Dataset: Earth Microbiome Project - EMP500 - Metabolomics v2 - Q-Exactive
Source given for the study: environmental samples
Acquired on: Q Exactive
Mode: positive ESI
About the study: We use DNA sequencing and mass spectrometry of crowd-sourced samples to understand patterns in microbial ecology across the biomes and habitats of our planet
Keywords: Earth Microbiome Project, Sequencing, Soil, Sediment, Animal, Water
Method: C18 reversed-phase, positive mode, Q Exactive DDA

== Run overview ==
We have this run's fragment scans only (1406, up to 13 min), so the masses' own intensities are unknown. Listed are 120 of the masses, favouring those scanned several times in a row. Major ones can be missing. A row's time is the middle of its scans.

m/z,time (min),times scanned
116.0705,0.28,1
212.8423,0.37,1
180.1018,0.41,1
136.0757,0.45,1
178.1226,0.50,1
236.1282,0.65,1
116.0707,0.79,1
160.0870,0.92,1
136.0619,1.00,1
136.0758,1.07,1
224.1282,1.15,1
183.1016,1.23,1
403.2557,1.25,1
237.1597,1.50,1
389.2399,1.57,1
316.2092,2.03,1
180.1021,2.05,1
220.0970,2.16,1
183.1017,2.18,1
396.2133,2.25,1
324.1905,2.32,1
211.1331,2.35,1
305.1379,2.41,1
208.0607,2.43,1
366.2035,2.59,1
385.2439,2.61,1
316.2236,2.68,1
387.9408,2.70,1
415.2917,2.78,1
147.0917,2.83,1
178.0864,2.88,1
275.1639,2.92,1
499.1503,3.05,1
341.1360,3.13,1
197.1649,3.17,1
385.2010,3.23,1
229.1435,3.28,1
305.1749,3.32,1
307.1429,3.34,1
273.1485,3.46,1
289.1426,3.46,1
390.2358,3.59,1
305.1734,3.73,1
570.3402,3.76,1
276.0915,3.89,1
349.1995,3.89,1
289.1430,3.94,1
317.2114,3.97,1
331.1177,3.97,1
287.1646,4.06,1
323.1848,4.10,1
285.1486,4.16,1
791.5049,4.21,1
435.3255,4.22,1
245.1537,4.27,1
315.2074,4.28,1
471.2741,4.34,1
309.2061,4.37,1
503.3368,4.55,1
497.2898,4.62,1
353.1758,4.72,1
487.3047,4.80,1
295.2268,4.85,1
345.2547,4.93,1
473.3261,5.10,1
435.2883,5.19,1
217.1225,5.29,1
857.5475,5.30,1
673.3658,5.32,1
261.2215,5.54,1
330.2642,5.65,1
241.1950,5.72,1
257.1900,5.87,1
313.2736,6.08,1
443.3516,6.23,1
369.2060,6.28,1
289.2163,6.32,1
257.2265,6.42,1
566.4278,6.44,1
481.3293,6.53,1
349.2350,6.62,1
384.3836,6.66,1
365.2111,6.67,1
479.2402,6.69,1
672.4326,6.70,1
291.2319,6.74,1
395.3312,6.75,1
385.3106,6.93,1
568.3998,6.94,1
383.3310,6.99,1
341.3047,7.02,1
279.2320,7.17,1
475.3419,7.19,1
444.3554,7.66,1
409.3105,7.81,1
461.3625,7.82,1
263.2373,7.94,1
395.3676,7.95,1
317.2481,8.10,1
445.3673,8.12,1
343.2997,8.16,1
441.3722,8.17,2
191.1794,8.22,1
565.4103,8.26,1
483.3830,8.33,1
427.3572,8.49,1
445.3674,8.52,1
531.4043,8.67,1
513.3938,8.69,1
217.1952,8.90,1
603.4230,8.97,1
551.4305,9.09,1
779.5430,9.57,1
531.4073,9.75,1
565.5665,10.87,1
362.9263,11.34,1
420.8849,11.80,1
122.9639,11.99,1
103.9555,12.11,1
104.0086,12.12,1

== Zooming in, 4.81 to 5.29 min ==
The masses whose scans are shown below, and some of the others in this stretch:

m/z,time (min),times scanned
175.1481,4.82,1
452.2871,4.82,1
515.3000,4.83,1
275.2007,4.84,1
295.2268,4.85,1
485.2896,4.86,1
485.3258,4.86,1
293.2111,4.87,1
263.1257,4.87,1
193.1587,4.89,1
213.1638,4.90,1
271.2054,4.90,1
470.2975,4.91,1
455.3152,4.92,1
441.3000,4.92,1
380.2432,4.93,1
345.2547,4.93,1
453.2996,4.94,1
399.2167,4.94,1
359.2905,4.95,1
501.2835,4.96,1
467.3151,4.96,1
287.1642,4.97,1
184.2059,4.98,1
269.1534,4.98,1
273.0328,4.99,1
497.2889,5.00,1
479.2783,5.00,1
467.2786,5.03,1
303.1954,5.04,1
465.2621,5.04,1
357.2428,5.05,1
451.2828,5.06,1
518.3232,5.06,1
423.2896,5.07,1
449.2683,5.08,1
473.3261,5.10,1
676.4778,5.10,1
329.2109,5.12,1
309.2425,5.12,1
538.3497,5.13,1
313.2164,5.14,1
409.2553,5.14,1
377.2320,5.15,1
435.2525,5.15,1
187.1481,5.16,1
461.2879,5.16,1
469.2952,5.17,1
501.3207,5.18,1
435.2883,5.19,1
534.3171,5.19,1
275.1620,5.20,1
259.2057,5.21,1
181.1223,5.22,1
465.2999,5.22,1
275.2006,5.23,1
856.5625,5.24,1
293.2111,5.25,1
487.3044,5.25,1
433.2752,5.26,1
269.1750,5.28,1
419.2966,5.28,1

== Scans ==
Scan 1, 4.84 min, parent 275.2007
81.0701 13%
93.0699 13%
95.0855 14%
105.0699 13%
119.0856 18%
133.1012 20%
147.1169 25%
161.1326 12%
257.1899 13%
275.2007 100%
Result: The ion is C18H27O2+.
Peaks: 81.0701 C6H9+ | 93.0699 C7H9+ | 95.0855 C7H11+ | 105.0699 C8H9+ | 119.0856 C9H11+ | 257.1899 C18H25O+ | 275.2007 C18H27O2+ (precursor)

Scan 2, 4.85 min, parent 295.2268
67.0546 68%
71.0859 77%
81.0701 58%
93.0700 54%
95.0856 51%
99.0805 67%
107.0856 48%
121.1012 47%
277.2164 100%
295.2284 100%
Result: The ion is C18H31O3+.
Peaks: 67.0546 C5H7+ | 71.0859 C5H11+ | 81.0701 C6H9+ | 93.0700 C7H9+ | 95.0856 C7H11+ | 99.0805 C6H11O+ | 107.0856 C8H11+ | 277.2164 C18H29O2+ | 295.2284 C18H31O3+ (precursor)

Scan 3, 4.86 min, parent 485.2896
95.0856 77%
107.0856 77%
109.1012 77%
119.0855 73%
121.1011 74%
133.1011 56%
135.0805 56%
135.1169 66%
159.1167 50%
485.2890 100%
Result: The ion is C29H41O6+.
Peaks: 95.0856 C7H11+ | 107.0856 C8H11+ | 109.1012 C8H13+ | 119.0855 C9H11+ | 135.0805 C9H11O+ | 485.2890 C29H41O6+ (precursor)

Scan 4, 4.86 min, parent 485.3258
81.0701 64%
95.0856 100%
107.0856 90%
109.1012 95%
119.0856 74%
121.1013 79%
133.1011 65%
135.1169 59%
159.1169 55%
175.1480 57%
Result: The ion is C30H45O5+.
Peaks: 81.0701 C6H9+ | 95.0856 C7H11+ | 107.0856 C8H11+ | 109.1012 C8H13+ | 119.0856 C9H11+ | 175.1480 C13H19+

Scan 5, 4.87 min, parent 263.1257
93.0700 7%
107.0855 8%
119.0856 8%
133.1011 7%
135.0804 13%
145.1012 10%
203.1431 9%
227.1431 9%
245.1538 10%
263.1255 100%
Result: C13H20NaO4+; most likely C13H20O4 as [M+Na]+. No structure assigned.
Peaks: 93.0700 C7H9+ | 107.0855 C8H11+ | 119.0856 C9H11+ | 135.0804 C9H11O+ | 263.1255 C13H20NaO4+ (precursor)

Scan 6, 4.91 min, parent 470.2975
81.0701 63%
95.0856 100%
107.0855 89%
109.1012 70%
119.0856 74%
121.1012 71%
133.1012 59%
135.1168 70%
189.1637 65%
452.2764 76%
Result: Tentative composition C22H40N5O6+. This spectrum alone may not be enough to confirm it.
Peaks: 81.0701 C6H9+ | 95.0856 C7H11+ | 107.0855 C8H11+ | 109.1012 C8H13+ | 119.0856 C9H11+ | 189.1637 C14H21+

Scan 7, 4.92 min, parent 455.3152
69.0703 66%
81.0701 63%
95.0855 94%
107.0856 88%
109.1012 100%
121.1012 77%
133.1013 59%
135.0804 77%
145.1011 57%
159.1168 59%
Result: Level 3: related to the [M+H]+ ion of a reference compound, CC1(C(=O)O)CCC2(C)CCC3(C)C(=C2C1)CC(=O)C1C2(C)CCC(=O)C(C)(C)C2CCC13C, with -CH2 (-14.0157 Da). So [M+H]+ of C29H42O4. Likely change: one CH2 fewer (demethylated form or lower homolog). Treat the relationship as a lead only.
Peaks: 69.0703 C5H9+ | 81.0701 C6H9+ | 95.0855 C7H11+ | 107.0856 C8H11+ | 109.1012 C8H13+ | 135.0804 C9H11O+

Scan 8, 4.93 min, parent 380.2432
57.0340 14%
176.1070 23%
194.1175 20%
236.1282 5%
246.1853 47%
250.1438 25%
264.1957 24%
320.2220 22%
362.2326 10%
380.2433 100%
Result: The ion is C21H34NO5+.
Peaks: 57.0340 C3H5O+ | 176.1070 C11H14NO+ | 194.1175 C11H16NO2+ | 236.1282 C13H18NO3+ | 246.1853 C16H24NO+ | 250.1438 C14H20NO3+ | 264.1957 C16H26NO2+ | 320.2220 C19H30NO3+ | 362.2326 C21H32NO4+ | 380.2433 C21H34NO5+ (precursor)

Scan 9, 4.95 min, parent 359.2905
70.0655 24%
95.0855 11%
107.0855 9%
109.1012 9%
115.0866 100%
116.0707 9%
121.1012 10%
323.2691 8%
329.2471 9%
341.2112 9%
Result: [M+H]+ of C19H38N2O4; a weak lead is 3-hydroxytetradecanoyl ornithine, CCCCCCCCCCCC(O)CC(=O)NC(CCCN)C(=O)O or something close to it.
Peaks: 70.0655 C4H8N+ | 95.0855 C7H11+ | 107.0855 C8H11+ | 109.1012 C8H13+ | 115.0866 C5H11N2O+ | 116.0707 C5H10NO2+ | 323.2691 C19H35N2O2+

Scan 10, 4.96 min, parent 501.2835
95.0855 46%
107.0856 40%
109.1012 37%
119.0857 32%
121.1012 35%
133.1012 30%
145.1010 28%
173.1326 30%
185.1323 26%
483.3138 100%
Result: Tentative composition C29H41O7+. A better scan would help confirm this.
Peaks: 95.0855 C7H11+ | 107.0856 C8H11+ | 109.1012 C8H13+ | 119.0857 C9H11+ | 185.1323 C14H17+

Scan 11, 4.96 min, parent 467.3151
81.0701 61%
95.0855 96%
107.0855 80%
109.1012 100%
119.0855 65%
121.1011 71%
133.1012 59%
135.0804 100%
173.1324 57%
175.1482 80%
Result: The ion is C30H43O4+.
Peaks: 81.0701 C6H9+ | 95.0855 C7H11+ | 107.0855 C8H11+ | 109.1012 C8H13+ | 119.0855 C9H11+ | 135.0804 C9H11O+ | 175.1482 C13H19+

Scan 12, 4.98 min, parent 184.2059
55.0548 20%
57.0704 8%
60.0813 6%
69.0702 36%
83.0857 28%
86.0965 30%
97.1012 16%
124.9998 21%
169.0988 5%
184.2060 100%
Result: C12H26N+; most likely C12H25N as [M+H]+. No structure assigned.
Peaks: 55.0548 C4H7+ | 57.0704 C4H9+ | 60.0813 C3H10N+ | 69.0702 C5H9+ | 83.0857 C6H11+ | 86.0965 C5H12N+ | 97.1012 C7H13+ | 184.2060 C12H26N+ (precursor)

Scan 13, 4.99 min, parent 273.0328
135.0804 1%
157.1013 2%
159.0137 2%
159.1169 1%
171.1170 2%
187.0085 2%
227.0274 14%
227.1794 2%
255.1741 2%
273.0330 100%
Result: Tentative composition C13H9N2O3S+.
Peaks: 159.0137 C9H5NS+• | 227.0274 C12H7N2OS+ | 273.0330 C13H9N2O3S+ (precursor)

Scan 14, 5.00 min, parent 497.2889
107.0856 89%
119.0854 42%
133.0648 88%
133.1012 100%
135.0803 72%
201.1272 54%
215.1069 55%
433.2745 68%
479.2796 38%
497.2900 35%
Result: The ion is C30H41O6+.
Peaks: 107.0856 C8H11+ | 119.0854 C9H11+ | 133.0648 C9H9O+ | 135.0803 C9H11O+ | 201.1272 C14H17O+ | 215.1069 C14H15O2+ | 433.2745 C29H37O3+ | 479.2796 C30H39O5+ | 497.2900 C30H41O6+ (precursor)

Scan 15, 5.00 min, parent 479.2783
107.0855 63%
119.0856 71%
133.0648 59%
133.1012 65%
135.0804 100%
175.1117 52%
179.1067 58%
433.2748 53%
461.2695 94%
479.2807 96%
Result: Tentative composition C30H39O5+.
Peaks: 107.0855 C8H11+ | 119.0856 C9H11+ | 133.0648 C9H9O+ | 135.0804 C9H11O+ | 175.1117 C12H15O+ | 179.1067 C11H15O2+ | 433.2748 C29H37O3+ | 461.2695 C30H37O4+ | 479.2807 C30H39O5+ (precursor)

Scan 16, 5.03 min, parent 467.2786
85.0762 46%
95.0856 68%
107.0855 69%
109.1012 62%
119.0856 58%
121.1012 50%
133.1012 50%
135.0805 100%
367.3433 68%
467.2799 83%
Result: The ion is C29H39O5+.
Peaks: 95.0856 C7H11+ | 107.0855 C8H11+ | 109.1012 C8H13+ | 119.0856 C9H11+ | 135.0805 C9H11O+ | 467.2799 C29H39O5+ (precursor)

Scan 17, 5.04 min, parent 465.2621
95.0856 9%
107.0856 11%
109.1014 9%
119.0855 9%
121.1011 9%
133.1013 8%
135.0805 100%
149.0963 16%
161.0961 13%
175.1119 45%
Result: Tentative formulas, best first: C22H42O8P+ 0.55; C29H37O5+ 0.40. The first would be C22H41O8P as [M+H]+. Assuming C22H42O8P+: peaks explained: 175.1119 C12H15O+, 161.0961 C11H13O+, 149.0963 C10H13O+, 135.0805 C9H11O+, 119.0855 C9H11+, 109.1014 C8H13+, 107.0856 C8H11+, 95.0856 C7H11+. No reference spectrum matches.

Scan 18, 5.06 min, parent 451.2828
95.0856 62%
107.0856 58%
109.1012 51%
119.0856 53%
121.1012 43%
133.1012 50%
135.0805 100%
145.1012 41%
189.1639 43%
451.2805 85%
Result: Tentative formulas, best first: C22H44O7P+ 0.59. The first would be C22H43O7P as [M+H]+. Assuming C22H44O7P+: fragments: 189.1639 C14H21+, 135.0805 C9H11O+, 119.0856 C9H11+, 109.1012 C8H13+, 107.0856 C8H11+, 95.0856 C7H11+. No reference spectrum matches. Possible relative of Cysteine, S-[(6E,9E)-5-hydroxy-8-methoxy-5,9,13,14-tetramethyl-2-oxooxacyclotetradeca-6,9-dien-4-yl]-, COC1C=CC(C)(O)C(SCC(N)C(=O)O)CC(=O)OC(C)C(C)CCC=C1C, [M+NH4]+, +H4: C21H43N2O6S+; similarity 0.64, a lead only.

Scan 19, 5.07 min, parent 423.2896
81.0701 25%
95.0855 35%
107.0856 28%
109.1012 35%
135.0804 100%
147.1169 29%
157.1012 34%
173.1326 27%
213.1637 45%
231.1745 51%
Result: The ion is C28H39O3+. A better scan would help confirm this.
Peaks: 81.0701 C6H9+ | 95.0855 C7H11+ | 107.0856 C8H11+ | 109.1012 C8H13+ | 135.0804 C9H11O+ | 157.1012 C12H13+ | 213.1637 C16H21+ | 231.1745 C16H23O+

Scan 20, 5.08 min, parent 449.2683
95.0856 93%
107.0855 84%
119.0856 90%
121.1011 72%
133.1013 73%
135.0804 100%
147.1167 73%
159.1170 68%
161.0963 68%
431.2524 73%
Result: Tentative composition C29H37O4+.
Peaks: 95.0856 C7H11+ | 107.0855 C8H11+ | 119.0856 C9H11+ | 135.0804 C9H11O+ | 161.0963 C11H13O+

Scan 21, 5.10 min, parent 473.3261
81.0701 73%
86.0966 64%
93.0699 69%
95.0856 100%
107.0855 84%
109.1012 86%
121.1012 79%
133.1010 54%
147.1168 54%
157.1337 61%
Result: By mass alone: 157.1337 C8H17N2O+, 109.1012 C8H13+, 107.0855 C8H11+, 95.0856 C7H11+, 93.0699 C7H9+, 86.0966 C5H12N+, 81.0701 C6H9+. Possible markers: 86.0966 (leucine or isoleucine immonium). No confident formula. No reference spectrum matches.

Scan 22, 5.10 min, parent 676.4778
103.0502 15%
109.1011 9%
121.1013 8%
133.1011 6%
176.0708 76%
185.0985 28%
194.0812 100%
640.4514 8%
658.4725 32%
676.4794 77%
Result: By mass alone: 109.1011 C8H13+, 103.0502 C3H7N2O2+. No confident formula. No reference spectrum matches.

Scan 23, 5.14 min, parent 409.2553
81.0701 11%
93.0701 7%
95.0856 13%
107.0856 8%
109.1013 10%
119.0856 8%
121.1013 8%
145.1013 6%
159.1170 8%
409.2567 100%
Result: Tentative composition C21H38NaO6+. Another ion of the same compound would help confirm this.
Peaks: 81.0701 C6H9+ | 93.0701 C7H9+ | 95.0856 C7H11+ | 107.0856 C8H11+ | 109.1013 C8H13+ | 119.0856 C9H11+ | 409.2567 C21H38NaO6+ (precursor)

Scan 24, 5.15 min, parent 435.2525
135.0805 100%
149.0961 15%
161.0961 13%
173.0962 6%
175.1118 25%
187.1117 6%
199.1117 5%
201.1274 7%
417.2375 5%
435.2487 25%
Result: Tentative composition C28H35O4+.
Peaks: 135.0805 C9H11O+ | 149.0961 C10H13O+ | 161.0961 C11H13O+ | 173.0962 C12H13O+ | 175.1118 C12H15O+ | 187.1117 C13H15O+ | 199.1117 C14H15O+ | 201.1274 C14H17O+ | 435.2487 C28H35O4+ (precursor)

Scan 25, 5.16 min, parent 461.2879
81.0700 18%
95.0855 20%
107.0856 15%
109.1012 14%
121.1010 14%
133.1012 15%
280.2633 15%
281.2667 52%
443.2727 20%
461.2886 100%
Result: Tentative composition C27H41O6+. A better scan would help confirm this.
Peaks: 81.0700 C6H9+ | 95.0855 C7H11+ | 107.0856 C8H11+ | 109.1012 C8H13+ | 461.2886 C27H41O6+ (precursor)

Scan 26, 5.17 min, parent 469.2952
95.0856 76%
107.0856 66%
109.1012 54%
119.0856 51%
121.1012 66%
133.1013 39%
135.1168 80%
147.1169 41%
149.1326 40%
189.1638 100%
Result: Tentative composition C29H41O5+. A better scan would help confirm this.
Peaks: 95.0856 C7H11+ | 107.0856 C8H11+ | 109.1012 C8H13+ | 119.0856 C9H11+ | 149.1326 C11H17+ | 189.1638 C14H21+

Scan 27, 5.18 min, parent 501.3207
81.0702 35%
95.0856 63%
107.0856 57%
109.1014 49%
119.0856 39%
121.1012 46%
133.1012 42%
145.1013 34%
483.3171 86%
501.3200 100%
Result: The ion is C30H45O6+.
Peaks: 81.0702 C6H9+ | 95.0856 C7H11+ | 107.0856 C8H11+ | 109.1014 C8H13+ | 119.0856 C9H11+ | 501.3200 C30H45O6+ (precursor)

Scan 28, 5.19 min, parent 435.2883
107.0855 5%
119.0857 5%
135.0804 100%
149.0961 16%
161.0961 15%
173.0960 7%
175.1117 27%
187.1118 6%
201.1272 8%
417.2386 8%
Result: By mass alone: 149.0961 C10H13O+, 135.0804 C9H11O+, 107.0855 C8H11+. Tentative formulas, best first: C29H39O3+ 0.27. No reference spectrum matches.

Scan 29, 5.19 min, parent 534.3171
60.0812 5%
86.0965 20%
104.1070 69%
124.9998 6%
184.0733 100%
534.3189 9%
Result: Probably PC 18:2, C26H48NO8P, as [M+H]+.
Peaks: 60.0812 C3H10N+ | 86.0965 C5H12N+ | 104.1070 C5H14NO+ | 124.9998 C2H6O4P+ | 184.0733 C5H15NO4P+ | 534.3189 C26H49NO8P+ (precursor)

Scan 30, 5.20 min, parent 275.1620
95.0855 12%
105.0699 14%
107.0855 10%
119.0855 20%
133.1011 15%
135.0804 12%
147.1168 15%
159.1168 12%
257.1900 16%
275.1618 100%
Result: Tentative composition C15H24NaO3+. Another ion of the same compound would help confirm this.
Peaks: 95.0855 C7H11+ | 105.0699 C8H9+ | 107.0855 C8H11+ | 119.0855 C9H11+ | 135.0804 C9H11O+ | 275.1618 C15H24NaO3+ (precursor)

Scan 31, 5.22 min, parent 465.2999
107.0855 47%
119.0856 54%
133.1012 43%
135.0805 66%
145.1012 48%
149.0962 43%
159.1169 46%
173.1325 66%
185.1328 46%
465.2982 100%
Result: The ion is C30H41O4+.
Peaks: 107.0855 C8H11+ | 119.0856 C9H11+ | 135.0805 C9H11O+ | 149.0962 C10H13O+ | 185.1328 C14H17+ | 465.2982 C30H41O4+ (precursor)

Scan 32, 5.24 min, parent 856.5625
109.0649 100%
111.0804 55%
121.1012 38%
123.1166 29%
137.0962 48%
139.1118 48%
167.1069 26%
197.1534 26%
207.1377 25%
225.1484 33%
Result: By mass alone: 167.1069 C10H15O2+, 139.1118 C9H15O+, 137.0962 C9H13O+, 111.0804 C7H11O+, 109.0649 C7H9O+. No confident formula. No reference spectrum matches.

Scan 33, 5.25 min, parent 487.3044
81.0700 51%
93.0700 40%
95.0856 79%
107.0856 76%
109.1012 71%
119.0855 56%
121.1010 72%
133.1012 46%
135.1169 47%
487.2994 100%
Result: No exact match. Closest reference: Alisol C monoacetate, CC(=O)OC(CC(C)C1=C2CC(O)C3C4(C)CCC(=O)C(C)(C)C4CCC3(C)C2(C)CC1=O)C1OC1(C)C ([M+H]+ 529.3524), shifted by -42.0470 (-C3H6). That gives C29H42O6 ([M+H]+). The formula is firmer than the structure.
Peaks: 81.0700 C6H9+ | 93.0700 C7H9+ | 95.0856 C7H11+ | 107.0856 C8H11+ | 109.1012 C8H13+ | 119.0855 C9H11+

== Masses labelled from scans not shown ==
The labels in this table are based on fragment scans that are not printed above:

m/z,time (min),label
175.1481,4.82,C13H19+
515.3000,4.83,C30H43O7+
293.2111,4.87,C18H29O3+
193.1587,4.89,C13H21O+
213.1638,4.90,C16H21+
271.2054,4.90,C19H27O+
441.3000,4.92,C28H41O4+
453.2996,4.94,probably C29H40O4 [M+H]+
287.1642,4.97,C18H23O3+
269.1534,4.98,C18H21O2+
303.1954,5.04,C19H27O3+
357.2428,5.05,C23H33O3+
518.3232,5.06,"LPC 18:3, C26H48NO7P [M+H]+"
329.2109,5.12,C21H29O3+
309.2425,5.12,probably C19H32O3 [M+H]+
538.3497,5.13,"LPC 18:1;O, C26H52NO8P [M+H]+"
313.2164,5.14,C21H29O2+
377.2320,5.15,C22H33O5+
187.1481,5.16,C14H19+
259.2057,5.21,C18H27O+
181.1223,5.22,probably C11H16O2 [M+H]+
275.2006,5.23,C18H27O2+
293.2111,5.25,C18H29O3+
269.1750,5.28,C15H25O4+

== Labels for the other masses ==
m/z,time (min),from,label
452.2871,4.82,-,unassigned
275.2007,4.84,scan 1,C18H27O2+
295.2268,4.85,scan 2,C18H31O3+
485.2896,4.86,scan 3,C29H41O6+
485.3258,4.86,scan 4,C30H45O5+
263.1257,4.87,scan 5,probably C13H20O4 [M+Na]+
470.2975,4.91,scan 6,tentatively C22H40N5O6+
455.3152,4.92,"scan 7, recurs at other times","probably C29H42O4 [M+H]+ (perhaps background, or a peak's tail)"
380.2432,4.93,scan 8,C21H34NO5+
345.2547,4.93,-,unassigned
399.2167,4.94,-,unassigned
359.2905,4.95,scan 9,"tentatively 3-hydroxytetradecanoyl ornithine or an isomer, C19H38N2O4 [M+H]+"
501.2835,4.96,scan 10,tentatively C29H41O7+
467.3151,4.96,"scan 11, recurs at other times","C30H43O4+ (perhaps background, or a peak's tail)"
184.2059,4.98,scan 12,probably C12H25N [M+H]+
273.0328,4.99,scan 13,tentatively C13H9N2O3S+
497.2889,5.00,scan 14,C30H41O6+
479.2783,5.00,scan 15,tentatively C30H39O5+
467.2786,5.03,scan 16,C29H39O5+
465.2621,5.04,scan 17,unassigned
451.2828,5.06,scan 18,unassigned
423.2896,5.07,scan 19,probably C28H39O3+
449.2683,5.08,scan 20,tentatively C29H37O4+
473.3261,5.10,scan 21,unassigned
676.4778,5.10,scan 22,unassigned
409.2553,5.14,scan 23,tentatively C21H38NaO6+
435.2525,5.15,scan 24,tentatively C28H35O4+
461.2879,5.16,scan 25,tentatively C27H41O6+
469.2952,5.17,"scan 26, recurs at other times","tentatively C29H41O5+ (perhaps background, or a peak's tail)"
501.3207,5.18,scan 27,C30H45O6+
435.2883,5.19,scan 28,unassigned
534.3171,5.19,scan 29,"likely PC 18:2, C26H48NO8P [M+H]+"
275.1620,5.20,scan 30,tentatively C15H24NaO3+
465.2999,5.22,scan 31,C30H41O4+
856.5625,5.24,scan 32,unassigned
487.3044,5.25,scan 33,probably C29H42O6 [M+H]+
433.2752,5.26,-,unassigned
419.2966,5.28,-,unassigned